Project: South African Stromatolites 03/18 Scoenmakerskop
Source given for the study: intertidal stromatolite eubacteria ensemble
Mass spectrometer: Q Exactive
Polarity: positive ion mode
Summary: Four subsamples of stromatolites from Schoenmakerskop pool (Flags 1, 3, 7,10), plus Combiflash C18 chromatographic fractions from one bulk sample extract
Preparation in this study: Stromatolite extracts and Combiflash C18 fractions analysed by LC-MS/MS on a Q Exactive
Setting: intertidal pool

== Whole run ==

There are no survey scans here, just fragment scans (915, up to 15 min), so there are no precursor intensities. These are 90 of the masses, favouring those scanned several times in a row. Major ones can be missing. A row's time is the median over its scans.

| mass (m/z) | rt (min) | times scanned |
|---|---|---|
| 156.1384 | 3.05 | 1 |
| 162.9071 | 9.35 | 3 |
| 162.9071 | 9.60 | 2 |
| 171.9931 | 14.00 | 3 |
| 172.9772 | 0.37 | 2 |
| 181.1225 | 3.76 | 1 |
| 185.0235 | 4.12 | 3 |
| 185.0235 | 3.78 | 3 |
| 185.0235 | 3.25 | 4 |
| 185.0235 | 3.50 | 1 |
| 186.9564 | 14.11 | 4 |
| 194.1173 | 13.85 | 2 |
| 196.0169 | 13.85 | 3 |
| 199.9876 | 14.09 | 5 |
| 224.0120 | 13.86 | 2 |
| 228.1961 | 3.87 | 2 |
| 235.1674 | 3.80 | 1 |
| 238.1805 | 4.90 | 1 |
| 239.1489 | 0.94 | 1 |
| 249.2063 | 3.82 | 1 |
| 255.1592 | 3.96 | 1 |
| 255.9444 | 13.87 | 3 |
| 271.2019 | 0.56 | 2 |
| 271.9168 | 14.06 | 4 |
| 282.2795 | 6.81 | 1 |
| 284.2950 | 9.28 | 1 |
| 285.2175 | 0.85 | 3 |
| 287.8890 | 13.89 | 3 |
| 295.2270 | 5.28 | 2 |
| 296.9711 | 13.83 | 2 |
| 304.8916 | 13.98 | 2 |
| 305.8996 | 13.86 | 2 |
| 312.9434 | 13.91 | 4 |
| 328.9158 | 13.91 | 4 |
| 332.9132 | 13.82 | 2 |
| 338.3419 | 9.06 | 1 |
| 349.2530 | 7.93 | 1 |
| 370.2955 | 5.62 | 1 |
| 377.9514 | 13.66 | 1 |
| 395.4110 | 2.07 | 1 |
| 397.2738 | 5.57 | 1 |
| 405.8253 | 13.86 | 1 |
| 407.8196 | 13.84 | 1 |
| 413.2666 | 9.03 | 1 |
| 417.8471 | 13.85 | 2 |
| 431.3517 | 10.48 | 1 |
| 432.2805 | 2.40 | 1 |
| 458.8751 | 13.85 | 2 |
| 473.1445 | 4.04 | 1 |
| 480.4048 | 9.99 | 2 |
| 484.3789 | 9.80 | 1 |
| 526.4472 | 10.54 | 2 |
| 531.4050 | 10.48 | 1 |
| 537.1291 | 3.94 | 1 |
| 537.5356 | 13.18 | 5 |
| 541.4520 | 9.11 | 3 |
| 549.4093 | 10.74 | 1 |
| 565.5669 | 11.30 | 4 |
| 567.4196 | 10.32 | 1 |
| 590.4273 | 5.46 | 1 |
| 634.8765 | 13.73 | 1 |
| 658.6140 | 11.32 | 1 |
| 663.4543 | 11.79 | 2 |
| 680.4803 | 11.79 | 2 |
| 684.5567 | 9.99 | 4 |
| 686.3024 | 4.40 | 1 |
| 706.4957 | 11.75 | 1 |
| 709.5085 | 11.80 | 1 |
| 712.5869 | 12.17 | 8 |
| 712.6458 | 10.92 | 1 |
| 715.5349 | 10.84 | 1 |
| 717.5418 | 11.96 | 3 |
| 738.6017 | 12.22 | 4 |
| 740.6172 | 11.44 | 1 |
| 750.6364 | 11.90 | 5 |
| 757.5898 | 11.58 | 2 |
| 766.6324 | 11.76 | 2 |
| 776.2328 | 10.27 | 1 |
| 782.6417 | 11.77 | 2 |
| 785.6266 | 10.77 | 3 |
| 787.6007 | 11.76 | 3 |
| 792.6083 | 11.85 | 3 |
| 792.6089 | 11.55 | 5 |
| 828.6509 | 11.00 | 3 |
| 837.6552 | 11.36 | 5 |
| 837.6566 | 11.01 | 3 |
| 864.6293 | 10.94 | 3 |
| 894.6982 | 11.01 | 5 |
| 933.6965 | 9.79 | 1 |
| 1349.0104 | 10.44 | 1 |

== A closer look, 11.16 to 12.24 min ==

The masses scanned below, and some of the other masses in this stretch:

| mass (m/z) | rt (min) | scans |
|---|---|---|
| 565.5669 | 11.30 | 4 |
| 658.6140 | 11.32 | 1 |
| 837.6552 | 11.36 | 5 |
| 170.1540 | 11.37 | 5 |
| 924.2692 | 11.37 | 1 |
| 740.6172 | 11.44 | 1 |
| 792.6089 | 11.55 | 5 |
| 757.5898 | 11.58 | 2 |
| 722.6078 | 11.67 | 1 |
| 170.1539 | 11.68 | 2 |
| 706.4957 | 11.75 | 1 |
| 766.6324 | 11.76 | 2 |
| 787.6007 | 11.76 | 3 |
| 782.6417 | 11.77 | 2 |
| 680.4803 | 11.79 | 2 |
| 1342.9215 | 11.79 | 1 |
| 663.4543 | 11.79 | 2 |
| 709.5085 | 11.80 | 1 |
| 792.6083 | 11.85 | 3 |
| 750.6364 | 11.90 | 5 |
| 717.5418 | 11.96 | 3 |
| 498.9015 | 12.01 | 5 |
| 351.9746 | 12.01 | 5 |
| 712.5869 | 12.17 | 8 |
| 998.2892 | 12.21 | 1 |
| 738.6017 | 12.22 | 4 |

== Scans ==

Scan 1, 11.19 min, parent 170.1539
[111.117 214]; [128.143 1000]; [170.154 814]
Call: Likely formula C10H19NO ([M+H]+, ion C10H20NO+).
Fragment ions:
  111.117 = C8H15+ loss of C2H5NO
  128.143 = C8H18N+ loss of C2H2O
  170.154 = precursor

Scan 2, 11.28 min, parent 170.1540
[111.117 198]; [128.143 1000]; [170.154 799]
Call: Likely formula C10H19NO ([M+H]+, ion C10H20NO+).
Fragment ions:
  111.117 = C8H15+ loss of C2H5NO
  128.143 = C8H18N+ loss of C2H2O
  170.154 = precursor

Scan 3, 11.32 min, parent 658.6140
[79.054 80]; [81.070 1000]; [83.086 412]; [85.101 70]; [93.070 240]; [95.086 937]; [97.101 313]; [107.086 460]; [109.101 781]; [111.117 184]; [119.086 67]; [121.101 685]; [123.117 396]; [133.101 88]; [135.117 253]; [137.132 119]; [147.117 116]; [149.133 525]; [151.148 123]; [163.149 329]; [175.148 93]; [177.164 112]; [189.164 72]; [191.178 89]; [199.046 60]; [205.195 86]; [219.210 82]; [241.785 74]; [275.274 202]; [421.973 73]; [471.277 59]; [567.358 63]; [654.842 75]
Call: Tentative formulas, best first: C43H80NO3+, score 0.89. If C43H80NO3+: fragment formulas: 275.274 C20H35+, 219.210 C16H27+, 205.195 C15H25+, 189.164 C14H21+, 177.164 C13H21+, 175.148 C13H19+, 163.149 C12H19+, 151.148 C11H19+, 149.133 C11H17+, 147.117 C11H15+, 137.132 C10H17+, 135.117 C10H15+, 133.101 C10H13+, 123.117 C9H15+, 121.101 C9H13+, 119.086 C9H11+, 111.117 C8H15+, 109.101 C8H13+, 107.086 C8H11+, 97.101 C7H13+, 95.086 C7H11+, 93.070 C7H9+, 85.101 C6H13+, 83.086 C6H11+, 81.070 C6H9+, 79.054 C6H7+.

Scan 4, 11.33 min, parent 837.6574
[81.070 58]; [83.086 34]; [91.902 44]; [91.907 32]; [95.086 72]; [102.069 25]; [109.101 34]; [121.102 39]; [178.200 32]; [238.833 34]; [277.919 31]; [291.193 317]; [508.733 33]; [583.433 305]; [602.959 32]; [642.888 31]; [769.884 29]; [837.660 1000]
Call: Best ion formula, uncertain: C51H90NaO7+.
Fragment ions:
  81.070 = C6H9+
  83.086 = C6H11+
  95.086 = C7H11+
  109.101 = C8H13+
  121.102 = C9H13+
  291.193 = C16H28NaO3+
  583.433 = C35H60NaO5+
  837.660 = precursor

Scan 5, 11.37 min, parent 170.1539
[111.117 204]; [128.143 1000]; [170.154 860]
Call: Likely formula C10H19NO ([M+H]+, ion C10H20NO+).
Fragment ions:
  111.117 = C8H15+ loss of C2H5NO
  128.143 = C8H18N+ loss of C2H2O
  170.154 = precursor

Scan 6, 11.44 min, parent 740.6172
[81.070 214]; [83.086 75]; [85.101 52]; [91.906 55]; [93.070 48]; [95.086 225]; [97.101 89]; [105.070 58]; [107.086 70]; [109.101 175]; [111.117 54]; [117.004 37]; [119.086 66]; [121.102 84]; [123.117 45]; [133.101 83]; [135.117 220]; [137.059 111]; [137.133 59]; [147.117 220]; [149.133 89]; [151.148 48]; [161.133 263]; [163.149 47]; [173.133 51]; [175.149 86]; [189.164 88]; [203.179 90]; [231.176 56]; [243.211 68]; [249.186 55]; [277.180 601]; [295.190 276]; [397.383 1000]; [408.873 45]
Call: Low-mass fragments fit 173.133 C13H17+, 161.133 C12H17+, 149.133 C11H17+, 147.117 C11H15+, 137.133 C10H17+, 135.117 C10H15+, 133.101 C10H13+, 121.102 C9H13+, 119.086 C9H11+, 111.117 C8H15+, 109.101 C8H13+, 107.086 C8H11+, 105.070 C8H9+, 97.101 C7H13+, 95.086 C7H11+, 85.101 C6H13+, 83.086 C6H11+, 81.070 C6H9+. Tentative formulas, best first: C47H82NO5+, score 0.21; C40H87NO8P+, score 0.11.

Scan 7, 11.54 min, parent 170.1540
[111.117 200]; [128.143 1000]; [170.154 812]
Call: Likely formula C10H19NO ([M+H]+, ion C10H20NO+).
Fragment ions:
  111.117 = C8H15+ loss of C2H5NO
  128.143 = C8H18N+ loss of C2H2O
  170.154 = precursor

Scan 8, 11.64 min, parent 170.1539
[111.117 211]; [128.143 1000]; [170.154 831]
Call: Likely formula C10H19NO ([M+H]+, ion C10H20NO+).
Fragment ions:
  111.117 = C8H15+ loss of C2H5NO
  128.143 = C8H18N+ loss of C2H2O
  170.154 = precursor

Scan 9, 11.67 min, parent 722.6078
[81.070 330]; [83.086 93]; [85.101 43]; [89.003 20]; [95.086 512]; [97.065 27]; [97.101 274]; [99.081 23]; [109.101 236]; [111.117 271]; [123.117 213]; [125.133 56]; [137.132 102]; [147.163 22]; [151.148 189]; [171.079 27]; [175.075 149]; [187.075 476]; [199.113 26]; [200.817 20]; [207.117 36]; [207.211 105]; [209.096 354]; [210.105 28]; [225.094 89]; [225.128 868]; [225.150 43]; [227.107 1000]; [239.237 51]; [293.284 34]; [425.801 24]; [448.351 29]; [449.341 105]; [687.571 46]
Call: Tentative formulas, best first: C47H80NO4+, score 0.53. If right, neutral C47H76O4, [M+NH4]+. If C47H80NO4+: assigned ions: 687.571 C47H75O3+, 449.341 C31H45O2+, 239.237 C16H31O+, 227.107 C15H15O2+, 225.128 C16H17O+, 209.096 C15H13O+, 207.211 C15H27+, 187.075 C12H11O2+, 175.075 C11H11O2+, 151.148 C11H19+, 137.132 C10H17+, 125.133 C9H17+, 123.117 C9H15+, 111.117 C8H15+, 109.101 C8H13+, 97.101 C7H13+, 95.086 C7H11+, 85.101 C6H13+, 83.086 C6H11+, 81.070 C6H9+.

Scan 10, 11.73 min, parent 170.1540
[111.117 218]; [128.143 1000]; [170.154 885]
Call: Likely formula C10H19NO ([M+H]+, ion C10H20NO+).
Fragment ions:
  111.117 = C8H15+ loss of C2H5NO
  128.143 = C8H18N+ loss of C2H2O
  170.154 = precursor

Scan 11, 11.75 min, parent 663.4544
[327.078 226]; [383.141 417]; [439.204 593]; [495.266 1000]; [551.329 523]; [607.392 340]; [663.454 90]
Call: Putatively Tris(2,4-di-tert-butylphenyl)phosphate (C42H63O4P, [M+H]+): CC(C)(C)c1ccc(OP(=O)(Oc2ccc(C(C)(C)C)cc2C(C)(C)C)Oc2ccc(C(C)(C)C)cc2C(C)(C)C)c(C(C)(C)C)c1. Class: Organic acids and derivatives / Organic phosphoric acids and derivatives.
Fragment ions:
  383.141 = C22H24O4P+
  439.204 = C26H32O4P+
  495.266 = C30H40O4P+
  551.329 = C34H48O4P+
  607.392 = C38H56O4P+ loss of C4H8
  663.454 = precursor

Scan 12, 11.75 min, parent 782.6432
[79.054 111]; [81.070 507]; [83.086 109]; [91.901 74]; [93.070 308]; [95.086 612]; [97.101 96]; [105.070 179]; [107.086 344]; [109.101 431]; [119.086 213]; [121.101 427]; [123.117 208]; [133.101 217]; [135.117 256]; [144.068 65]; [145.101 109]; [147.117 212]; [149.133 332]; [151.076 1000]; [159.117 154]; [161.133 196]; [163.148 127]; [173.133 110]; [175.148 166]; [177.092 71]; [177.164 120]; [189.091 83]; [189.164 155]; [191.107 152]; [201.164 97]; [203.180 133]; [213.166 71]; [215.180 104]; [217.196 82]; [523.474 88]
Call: Best ion formula, uncertain: C53H84NO3+.
Fragment ions:
  79.054 = C6H7+
  81.070 = C6H9+
  83.086 = C6H11+
  93.070 = C7H9+
  95.086 = C7H11+
  97.101 = C7H13+
  105.070 = C8H9+
  107.086 = C8H11+
  109.101 = C8H13+
  119.086 = C9H11+
  121.101 = C9H13+
  123.117 = C9H15+
  133.101 = C10H13+
  135.117 = C10H15+
  145.101 = C11H13+
  147.117 = C11H15+
  149.133 = C11H17+
  151.076 = C9H11O2+
  159.117 = C12H15+
  161.133 = C12H17+
  163.148 = C12H19+
  173.133 = C13H17+
  175.148 = C13H19+
  177.092 = C11H13O2+
  177.164 = C13H21+
  189.091 = C12H13O2+
  189.164 = C14H21+
  191.107 = C12H15O2+
  201.164 = C15H21+
  203.180 = C15H23+
  215.180 = C16H23+
  217.196 = C16H25+
Structure candidates for C53H80O3 [M+NH4]+, most likely first:
  CC(C)=CCCC(C)=CCCC(C)=CCCC(C)=CCCC(C)=CCCC(C)=CCCC(C)=CCCC(C)=CC(O)CC(C)=CCC1=CC(=O)C(C)=C(C)C1=O 0.11
  none of these 0.89

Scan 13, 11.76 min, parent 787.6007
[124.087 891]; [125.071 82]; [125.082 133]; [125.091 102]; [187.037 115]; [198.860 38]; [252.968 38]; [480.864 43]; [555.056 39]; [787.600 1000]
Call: Low-mass fragments fit 125.082 C5H9N4+, 125.071 C6H9N2O+, 124.087 C6H10N3+.

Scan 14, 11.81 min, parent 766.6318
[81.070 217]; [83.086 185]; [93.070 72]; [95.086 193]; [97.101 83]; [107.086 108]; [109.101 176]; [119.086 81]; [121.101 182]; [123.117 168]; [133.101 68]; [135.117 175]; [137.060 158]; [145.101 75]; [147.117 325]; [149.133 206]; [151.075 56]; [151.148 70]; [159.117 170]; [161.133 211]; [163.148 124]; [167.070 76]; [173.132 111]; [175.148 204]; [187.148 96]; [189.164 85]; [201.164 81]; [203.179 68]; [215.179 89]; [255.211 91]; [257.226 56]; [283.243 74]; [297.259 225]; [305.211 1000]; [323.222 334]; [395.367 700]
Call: Low-mass fragments fit 163.148 C12H19+, 161.133 C12H17+, 159.117 C12H15+, 151.148 C11H19+, 149.133 C11H17+, 147.117 C11H15+, 145.101 C11H13+, 137.060 C8H9O2+, 135.117 C10H15+, 133.101 C10H13+, 123.117 C9H15+, 121.101 C9H13+, 119.086 C9H11+, 109.101 C8H13+, 107.086 C8H11+, 97.101 C7H13+, 95.086 C7H11+, 93.070 C7H9+, 83.086 C6H11+, 81.070 C6H9+.

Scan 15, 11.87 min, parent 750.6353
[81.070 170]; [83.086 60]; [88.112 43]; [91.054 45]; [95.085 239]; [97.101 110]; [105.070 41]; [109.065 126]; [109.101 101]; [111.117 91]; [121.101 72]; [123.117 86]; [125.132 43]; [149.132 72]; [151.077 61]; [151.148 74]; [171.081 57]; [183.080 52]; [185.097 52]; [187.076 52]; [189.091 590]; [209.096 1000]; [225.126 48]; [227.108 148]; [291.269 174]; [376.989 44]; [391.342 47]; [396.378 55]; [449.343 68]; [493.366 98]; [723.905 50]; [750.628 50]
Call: Low-mass fragments fit 149.132 C11H17+, 123.117 C9H15+, 121.101 C9H13+, 111.117 C8H15+, 109.101 C8H13+, 109.065 C7H9O+, 97.101 C7H13+, 95.085 C7H11+, 83.086 C6H11+, 81.070 C6H9+.

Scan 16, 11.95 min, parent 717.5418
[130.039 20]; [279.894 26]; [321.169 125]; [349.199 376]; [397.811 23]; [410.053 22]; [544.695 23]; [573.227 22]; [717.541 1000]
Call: Tentative formulas, best first: C38H79NaO8P+, score 0.12.

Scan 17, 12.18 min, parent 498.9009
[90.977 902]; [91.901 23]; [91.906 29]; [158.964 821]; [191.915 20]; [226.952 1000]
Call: Reads as salt cluster ion.

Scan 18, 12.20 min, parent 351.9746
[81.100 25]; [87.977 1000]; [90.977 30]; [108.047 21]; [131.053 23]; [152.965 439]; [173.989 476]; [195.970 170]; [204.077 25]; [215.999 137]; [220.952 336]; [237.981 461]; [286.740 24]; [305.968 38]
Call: Reads as inorganic or metal-containing ion.

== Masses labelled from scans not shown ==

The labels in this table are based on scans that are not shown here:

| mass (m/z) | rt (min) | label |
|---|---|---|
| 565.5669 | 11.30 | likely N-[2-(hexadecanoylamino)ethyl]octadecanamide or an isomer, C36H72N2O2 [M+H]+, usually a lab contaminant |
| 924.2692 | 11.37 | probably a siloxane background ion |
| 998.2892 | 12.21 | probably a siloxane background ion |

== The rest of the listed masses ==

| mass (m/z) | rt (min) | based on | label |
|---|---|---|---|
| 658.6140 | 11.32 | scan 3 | unlabelled |
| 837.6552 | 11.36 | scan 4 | tentatively C51H90NaO7+ |
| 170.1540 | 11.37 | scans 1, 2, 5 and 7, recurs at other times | probably C10H19NO [M+H]+ (perhaps background, or a peak's tail) |
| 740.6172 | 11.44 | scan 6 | unlabelled |
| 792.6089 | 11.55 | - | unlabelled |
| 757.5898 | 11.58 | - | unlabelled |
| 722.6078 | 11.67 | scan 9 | unlabelled |
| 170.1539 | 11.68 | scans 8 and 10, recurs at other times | probably C10H19NO [M+H]+ (perhaps background, or a peak's tail) |
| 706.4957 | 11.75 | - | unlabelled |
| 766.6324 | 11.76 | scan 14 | unlabelled |
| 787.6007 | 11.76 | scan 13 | unlabelled |
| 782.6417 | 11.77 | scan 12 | tentatively C53H84NO3+ |
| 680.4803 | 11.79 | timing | probably [M+NH4]+ of the molecule that gives 663.4543 (putatively Tris(2,4-di-tert-butylphenyl)phosphate), usually a lab contaminant |
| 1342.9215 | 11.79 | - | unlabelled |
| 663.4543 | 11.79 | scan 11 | putatively Tris(2,4-di-tert-butylphenyl)phosphate, C42H63O4P [M+H]+, usually a lab contaminant |
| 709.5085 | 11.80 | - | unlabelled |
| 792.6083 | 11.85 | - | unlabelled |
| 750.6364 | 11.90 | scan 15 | unlabelled |
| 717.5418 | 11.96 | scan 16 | unlabelled |
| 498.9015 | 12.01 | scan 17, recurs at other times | probably a salt cluster ion (perhaps background, or a peak's tail) |
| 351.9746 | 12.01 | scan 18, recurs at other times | probably an inorganic or metal-containing ion (perhaps background, or a peak's tail) |
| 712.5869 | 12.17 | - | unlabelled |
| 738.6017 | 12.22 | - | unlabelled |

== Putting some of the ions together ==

- At 11.79 min, 2 masses probably come from one molecule, putatively Tris(2,4-di-tert-butylphenyl)phosphate (C42H63O4P), usually a lab contaminant: 663.4543 [M+H]+ and 680.4803 [M+NH4]+.